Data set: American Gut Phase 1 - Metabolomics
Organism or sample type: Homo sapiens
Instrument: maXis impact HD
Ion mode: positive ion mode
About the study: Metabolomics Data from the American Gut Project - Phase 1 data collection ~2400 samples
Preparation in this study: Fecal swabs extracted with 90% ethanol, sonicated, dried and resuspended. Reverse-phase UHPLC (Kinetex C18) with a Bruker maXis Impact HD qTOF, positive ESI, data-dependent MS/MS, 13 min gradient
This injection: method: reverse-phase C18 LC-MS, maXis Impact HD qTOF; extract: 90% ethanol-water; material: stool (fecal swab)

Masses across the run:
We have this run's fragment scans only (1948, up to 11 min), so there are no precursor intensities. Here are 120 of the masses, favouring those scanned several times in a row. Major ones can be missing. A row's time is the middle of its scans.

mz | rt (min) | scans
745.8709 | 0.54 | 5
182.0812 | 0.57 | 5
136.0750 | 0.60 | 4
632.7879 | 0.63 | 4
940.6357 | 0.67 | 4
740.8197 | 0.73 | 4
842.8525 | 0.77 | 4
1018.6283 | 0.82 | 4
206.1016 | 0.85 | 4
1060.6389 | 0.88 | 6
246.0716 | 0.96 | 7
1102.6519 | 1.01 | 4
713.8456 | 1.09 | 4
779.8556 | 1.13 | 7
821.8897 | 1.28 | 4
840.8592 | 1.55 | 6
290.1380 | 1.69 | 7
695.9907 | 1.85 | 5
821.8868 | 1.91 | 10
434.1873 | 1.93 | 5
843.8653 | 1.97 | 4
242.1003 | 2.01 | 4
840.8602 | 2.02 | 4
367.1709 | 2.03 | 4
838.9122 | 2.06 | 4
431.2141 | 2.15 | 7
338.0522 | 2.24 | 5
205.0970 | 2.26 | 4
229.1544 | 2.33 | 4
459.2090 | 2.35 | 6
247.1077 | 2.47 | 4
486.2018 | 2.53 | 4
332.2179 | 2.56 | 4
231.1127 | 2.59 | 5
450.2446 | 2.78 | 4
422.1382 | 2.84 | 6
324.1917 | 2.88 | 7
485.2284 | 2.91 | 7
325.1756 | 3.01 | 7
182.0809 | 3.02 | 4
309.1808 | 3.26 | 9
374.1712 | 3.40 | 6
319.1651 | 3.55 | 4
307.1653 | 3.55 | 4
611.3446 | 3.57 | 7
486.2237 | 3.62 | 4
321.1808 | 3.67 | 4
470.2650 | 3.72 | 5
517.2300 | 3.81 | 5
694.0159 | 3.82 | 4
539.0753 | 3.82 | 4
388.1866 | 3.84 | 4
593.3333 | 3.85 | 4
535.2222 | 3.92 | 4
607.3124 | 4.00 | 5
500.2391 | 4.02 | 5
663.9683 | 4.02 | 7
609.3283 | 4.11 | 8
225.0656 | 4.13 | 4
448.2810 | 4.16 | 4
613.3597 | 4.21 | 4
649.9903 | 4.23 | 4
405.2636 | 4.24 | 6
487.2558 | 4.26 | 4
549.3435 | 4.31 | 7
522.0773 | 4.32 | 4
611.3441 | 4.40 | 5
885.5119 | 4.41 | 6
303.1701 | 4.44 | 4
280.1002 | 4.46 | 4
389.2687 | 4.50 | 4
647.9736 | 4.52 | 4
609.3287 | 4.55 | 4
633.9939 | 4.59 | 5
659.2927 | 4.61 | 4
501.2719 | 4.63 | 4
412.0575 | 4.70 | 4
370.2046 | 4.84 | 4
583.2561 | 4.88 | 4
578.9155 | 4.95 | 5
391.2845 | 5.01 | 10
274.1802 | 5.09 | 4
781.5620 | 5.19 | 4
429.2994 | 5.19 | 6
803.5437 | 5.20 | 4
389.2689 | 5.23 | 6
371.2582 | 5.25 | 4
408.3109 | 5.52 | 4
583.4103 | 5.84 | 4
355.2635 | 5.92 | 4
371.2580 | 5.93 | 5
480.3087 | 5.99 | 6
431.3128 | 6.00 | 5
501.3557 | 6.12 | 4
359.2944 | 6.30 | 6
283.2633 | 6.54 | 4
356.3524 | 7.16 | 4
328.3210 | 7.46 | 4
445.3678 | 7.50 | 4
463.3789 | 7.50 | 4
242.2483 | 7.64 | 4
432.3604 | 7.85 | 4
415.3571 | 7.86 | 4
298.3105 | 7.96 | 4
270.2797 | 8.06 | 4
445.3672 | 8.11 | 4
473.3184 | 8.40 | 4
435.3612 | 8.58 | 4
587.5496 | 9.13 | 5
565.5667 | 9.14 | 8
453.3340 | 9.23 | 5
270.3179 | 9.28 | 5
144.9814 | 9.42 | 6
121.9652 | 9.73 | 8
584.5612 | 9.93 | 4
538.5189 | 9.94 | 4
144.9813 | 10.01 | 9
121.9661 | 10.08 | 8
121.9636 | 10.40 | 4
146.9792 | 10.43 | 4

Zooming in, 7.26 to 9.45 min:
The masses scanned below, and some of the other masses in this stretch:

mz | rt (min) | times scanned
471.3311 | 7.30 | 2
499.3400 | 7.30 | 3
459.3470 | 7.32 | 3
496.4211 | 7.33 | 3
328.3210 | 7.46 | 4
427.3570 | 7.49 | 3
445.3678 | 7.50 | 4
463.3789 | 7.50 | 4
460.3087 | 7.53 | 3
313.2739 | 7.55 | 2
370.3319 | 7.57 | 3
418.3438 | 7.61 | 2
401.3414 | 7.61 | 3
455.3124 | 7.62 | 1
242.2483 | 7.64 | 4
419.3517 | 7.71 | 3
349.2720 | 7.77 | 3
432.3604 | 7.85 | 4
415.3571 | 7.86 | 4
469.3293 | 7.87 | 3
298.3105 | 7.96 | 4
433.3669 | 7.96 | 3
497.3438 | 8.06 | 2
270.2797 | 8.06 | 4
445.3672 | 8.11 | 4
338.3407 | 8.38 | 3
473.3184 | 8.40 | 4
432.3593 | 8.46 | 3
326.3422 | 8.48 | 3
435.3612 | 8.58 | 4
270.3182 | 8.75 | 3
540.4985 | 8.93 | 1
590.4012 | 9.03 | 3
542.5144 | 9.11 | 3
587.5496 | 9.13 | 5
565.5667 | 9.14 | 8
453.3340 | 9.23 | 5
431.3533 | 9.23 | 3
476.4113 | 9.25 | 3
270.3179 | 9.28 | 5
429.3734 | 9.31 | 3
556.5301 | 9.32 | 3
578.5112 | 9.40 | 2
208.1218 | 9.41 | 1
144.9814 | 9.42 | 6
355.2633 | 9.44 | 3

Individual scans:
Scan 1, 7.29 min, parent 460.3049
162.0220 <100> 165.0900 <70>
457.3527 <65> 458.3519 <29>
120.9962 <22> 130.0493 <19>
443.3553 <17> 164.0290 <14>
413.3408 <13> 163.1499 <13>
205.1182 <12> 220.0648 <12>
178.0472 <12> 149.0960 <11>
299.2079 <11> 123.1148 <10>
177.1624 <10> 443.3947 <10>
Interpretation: Best ion formula, uncertain: C27H42NO5+. Much of the strong signal is not assigned to this ion.

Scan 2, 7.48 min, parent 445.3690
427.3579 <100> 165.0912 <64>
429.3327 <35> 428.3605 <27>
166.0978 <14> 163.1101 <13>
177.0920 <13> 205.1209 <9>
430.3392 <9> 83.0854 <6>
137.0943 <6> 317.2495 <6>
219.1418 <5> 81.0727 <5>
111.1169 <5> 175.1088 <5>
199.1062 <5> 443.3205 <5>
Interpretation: Neutral losses: H2O to 427.3579. The ion is C29H49O3+. This scan alone may not settle the call.

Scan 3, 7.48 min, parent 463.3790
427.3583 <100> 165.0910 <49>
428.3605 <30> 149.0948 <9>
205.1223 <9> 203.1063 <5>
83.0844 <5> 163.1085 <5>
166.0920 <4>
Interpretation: Neutral losses: 2 H2O to 427.3583. The ion is C29H51O4+. This scan alone may not settle the call.

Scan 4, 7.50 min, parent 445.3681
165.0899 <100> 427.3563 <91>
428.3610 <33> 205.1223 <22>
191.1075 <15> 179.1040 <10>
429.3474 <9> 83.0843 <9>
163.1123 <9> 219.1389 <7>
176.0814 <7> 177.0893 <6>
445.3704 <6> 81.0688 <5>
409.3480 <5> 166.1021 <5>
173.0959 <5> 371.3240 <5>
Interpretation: Neutral losses: H2O to 427.3563. The ion is C29H49O3+. This scan alone may not settle the call. Confidence 0.93.

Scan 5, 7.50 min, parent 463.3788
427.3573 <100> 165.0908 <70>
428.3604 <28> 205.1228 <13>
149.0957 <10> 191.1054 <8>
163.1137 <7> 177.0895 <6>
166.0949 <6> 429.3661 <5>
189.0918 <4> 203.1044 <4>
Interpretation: Neutral losses: 2 H2O to 427.3573. The ion is C29H51O4+. This scan alone may not settle the call. Confidence 0.96.

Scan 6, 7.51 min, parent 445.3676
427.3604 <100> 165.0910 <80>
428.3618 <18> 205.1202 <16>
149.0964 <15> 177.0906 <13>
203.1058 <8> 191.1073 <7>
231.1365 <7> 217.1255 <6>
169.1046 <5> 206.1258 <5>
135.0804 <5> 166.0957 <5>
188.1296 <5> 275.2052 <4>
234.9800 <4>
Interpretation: The ion is C29H49O3+. This scan alone may not settle the call.

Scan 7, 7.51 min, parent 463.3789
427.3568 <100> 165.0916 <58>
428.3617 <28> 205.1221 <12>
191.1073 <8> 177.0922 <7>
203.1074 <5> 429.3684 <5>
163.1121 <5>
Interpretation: Neutral losses: 2 H2O to 427.3568. Likely formula C29H50O4 ([M+H]+, ion C29H51O4+). This scan alone may not settle the call. Confidence 0.74.

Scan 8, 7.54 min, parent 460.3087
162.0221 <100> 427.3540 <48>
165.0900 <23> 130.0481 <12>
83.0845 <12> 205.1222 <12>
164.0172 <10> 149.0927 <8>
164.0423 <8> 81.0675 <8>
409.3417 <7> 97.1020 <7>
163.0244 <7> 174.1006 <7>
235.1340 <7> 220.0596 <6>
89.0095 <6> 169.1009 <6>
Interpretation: Best ion formula, uncertain: C24H46NO5S+. Confidence 0.58.

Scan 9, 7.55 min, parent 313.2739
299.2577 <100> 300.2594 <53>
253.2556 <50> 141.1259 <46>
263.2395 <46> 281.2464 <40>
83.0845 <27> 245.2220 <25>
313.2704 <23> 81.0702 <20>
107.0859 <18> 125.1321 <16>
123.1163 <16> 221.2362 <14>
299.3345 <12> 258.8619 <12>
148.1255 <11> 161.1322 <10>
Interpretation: Neutral losses: CH4O to 281.2464. Best ion formula, uncertain: C19H37O3+. This scan alone may not settle the call.

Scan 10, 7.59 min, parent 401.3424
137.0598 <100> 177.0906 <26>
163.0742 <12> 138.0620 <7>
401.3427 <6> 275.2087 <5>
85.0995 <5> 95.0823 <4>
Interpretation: Likely formula C27H44O2 ([M+H]+, ion C27H45O2+). This scan alone may not settle the call. Confidence 0.74.
Chance of each structure for C27H44O2 [M+H]+:
  2,8-dimethyl-2-(4,8,12-trimethyltridecyl)chromen-6-ol, Cc1cc(O)cc2c1OC(C)(CCCC(C)CCCC(C)CCCC(C)C)C=C2: 0.14
  CC(=CCCC1(C)CCc2cc(O)cc(C)c2O1)CCCC(C)CCCC(C)C: 0.09
  CC(=CCCC(C)CCCC1(C)CCc2cc(O)cc(C)c2O1)CCCC(C)C: 0.08
  something else: 0.69

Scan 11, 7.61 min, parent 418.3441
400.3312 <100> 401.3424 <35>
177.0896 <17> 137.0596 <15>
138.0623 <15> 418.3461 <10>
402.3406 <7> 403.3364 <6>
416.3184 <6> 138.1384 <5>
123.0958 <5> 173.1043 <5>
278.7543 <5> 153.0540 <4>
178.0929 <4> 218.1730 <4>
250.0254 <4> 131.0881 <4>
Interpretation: Best ion formula, uncertain: C25H44N3O2+. This scan alone may not settle the call. Confidence 0.75.

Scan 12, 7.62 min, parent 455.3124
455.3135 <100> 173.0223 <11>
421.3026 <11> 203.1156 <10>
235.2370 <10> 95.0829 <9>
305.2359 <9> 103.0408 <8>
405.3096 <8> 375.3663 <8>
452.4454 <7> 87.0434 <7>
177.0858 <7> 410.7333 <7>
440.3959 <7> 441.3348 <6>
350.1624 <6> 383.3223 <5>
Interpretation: Best ion formula, uncertain: C27H44NaO4+. This scan alone may not settle the call.

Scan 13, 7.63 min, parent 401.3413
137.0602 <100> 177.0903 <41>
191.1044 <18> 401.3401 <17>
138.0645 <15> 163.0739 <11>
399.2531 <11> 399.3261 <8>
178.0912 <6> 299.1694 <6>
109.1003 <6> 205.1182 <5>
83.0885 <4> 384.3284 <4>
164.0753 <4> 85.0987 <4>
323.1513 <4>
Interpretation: Likely formula C27H44O2 ([M+H]+, ion C27H45O2+). This scan alone may not settle the call. Confidence 0.81.
Chance of each structure for C27H44O2 [M+H]+:
  alfacalcidol, C=C1C(=CC=C2CCCC3(C)C2CCC3C(C)CCCC(C)C)CC(O)CC1O: 0.22
  cholesta-5,7-dien-3beta,25-diol, CC(CCCC(C)(C)O)C1CCC2C3=CC=C4CC(O)CCC4(C)C3CCC21C: 0.04
  3beta-hydroxy-5-cholesten-26-al, CC(C=O)CCCC(C)C1CCC2C3CC=C4CC(O)CCC4(C)C3CCC12C: 0.04
  something else: 0.70

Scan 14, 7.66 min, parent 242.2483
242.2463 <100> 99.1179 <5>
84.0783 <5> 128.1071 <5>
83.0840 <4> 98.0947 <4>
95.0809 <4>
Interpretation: Best ion formula, uncertain: C15H32NO+.

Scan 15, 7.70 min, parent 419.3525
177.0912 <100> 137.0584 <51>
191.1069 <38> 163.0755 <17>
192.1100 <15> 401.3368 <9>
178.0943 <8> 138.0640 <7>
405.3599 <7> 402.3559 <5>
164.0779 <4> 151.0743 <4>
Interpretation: Best ion formula, uncertain: C27H47O3+. This ion alone may not settle the call. Confidence 0.64.

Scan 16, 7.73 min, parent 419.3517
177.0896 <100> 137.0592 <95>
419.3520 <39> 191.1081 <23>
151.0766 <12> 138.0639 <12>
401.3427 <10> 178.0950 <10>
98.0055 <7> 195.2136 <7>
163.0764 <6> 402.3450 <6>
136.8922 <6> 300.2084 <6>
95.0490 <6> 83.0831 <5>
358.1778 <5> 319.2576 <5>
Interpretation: Best ion formula, uncertain: C27H47O3+. This ion alone may not settle the call. Confidence 0.78.

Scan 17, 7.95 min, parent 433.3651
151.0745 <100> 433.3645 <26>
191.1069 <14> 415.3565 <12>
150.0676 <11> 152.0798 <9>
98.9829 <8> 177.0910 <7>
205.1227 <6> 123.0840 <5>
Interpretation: Likely formula C28H48O3 ([M+H]+, ion C28H49O3+). Confidence 0.93. Likely class: Prenol lipids.

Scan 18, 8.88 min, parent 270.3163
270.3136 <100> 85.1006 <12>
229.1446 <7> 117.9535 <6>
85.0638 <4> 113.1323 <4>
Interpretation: The ion is C18H40N+. Confidence 0.92. Likely class: Organonitrogen compounds.

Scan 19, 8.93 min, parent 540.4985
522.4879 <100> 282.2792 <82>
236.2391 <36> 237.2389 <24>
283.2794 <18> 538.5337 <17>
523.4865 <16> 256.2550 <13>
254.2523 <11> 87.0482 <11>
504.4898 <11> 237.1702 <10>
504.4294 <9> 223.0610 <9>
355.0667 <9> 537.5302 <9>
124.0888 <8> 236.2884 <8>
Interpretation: The ion is C33H66NO4+. Confidence 0.99.

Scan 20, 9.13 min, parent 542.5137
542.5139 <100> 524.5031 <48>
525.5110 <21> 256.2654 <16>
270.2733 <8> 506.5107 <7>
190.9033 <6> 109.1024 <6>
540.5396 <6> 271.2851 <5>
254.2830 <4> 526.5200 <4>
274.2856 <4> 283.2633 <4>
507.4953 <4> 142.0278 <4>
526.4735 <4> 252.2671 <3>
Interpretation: The ion is C33H68NO4+. Confidence 0.91.

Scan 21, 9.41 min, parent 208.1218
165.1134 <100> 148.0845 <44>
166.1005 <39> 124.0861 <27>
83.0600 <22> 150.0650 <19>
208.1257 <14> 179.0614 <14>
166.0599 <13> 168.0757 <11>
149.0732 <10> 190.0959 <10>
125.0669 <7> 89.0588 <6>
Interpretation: No formula scored well. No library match.

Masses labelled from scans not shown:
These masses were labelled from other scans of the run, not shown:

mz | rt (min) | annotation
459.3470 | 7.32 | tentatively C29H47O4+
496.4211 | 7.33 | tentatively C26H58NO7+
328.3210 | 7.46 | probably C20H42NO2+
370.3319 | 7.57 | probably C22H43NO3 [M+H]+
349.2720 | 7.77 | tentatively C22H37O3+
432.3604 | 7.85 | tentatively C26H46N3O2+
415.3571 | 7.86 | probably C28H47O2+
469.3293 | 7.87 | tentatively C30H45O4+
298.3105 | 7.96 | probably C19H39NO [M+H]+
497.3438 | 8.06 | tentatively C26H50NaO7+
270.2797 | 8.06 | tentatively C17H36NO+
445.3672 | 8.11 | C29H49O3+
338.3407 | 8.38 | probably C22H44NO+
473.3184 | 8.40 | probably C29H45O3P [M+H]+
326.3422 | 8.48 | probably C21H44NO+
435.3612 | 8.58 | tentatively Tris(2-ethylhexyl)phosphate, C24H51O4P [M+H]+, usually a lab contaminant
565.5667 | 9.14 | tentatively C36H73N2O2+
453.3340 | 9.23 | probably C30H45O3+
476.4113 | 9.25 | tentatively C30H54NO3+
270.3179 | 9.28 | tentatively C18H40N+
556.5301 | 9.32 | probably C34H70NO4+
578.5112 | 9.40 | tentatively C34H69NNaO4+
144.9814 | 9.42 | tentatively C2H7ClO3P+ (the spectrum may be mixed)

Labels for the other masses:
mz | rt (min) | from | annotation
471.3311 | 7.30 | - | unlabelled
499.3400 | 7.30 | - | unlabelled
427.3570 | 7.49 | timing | probably [M+H-2H2O]+ of the molecule that gives 463.3789 (C29H50O4)
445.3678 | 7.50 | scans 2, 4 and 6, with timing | probably [M+H-H2O]+ of the molecule that gives 463.3789 (C29H50O4)
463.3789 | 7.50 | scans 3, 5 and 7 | probably C29H50O4 [M+H]+
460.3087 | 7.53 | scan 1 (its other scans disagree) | tentatively C27H42NO5+ (the spectrum may be mixed)
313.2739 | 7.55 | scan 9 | tentatively C19H37O3+
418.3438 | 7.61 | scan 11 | tentatively C25H44N3O2+
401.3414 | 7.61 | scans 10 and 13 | probably C27H44O2 [M+H]+
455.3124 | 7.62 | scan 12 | tentatively C27H44NaO4+
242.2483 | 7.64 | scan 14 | tentatively C15H32NO+
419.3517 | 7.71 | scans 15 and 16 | tentatively C27H47O3+
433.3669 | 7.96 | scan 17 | probably C28H48O3 [M+H]+
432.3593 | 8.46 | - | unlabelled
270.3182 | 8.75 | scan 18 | C18H40N+
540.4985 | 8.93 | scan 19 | C33H66NO4+
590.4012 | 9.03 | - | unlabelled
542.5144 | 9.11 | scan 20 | C33H68NO4+
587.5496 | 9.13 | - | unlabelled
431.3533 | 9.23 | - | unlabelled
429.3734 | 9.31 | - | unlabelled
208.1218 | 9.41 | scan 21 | unlabelled
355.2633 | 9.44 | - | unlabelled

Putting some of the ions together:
- At 7.50 min, 3 masses probably come from one molecule, C29H50O4: 463.3789 [M+H]+, 445.3678 [M+H-H2O]+ and 427.3570 [M+H-2H2O]+.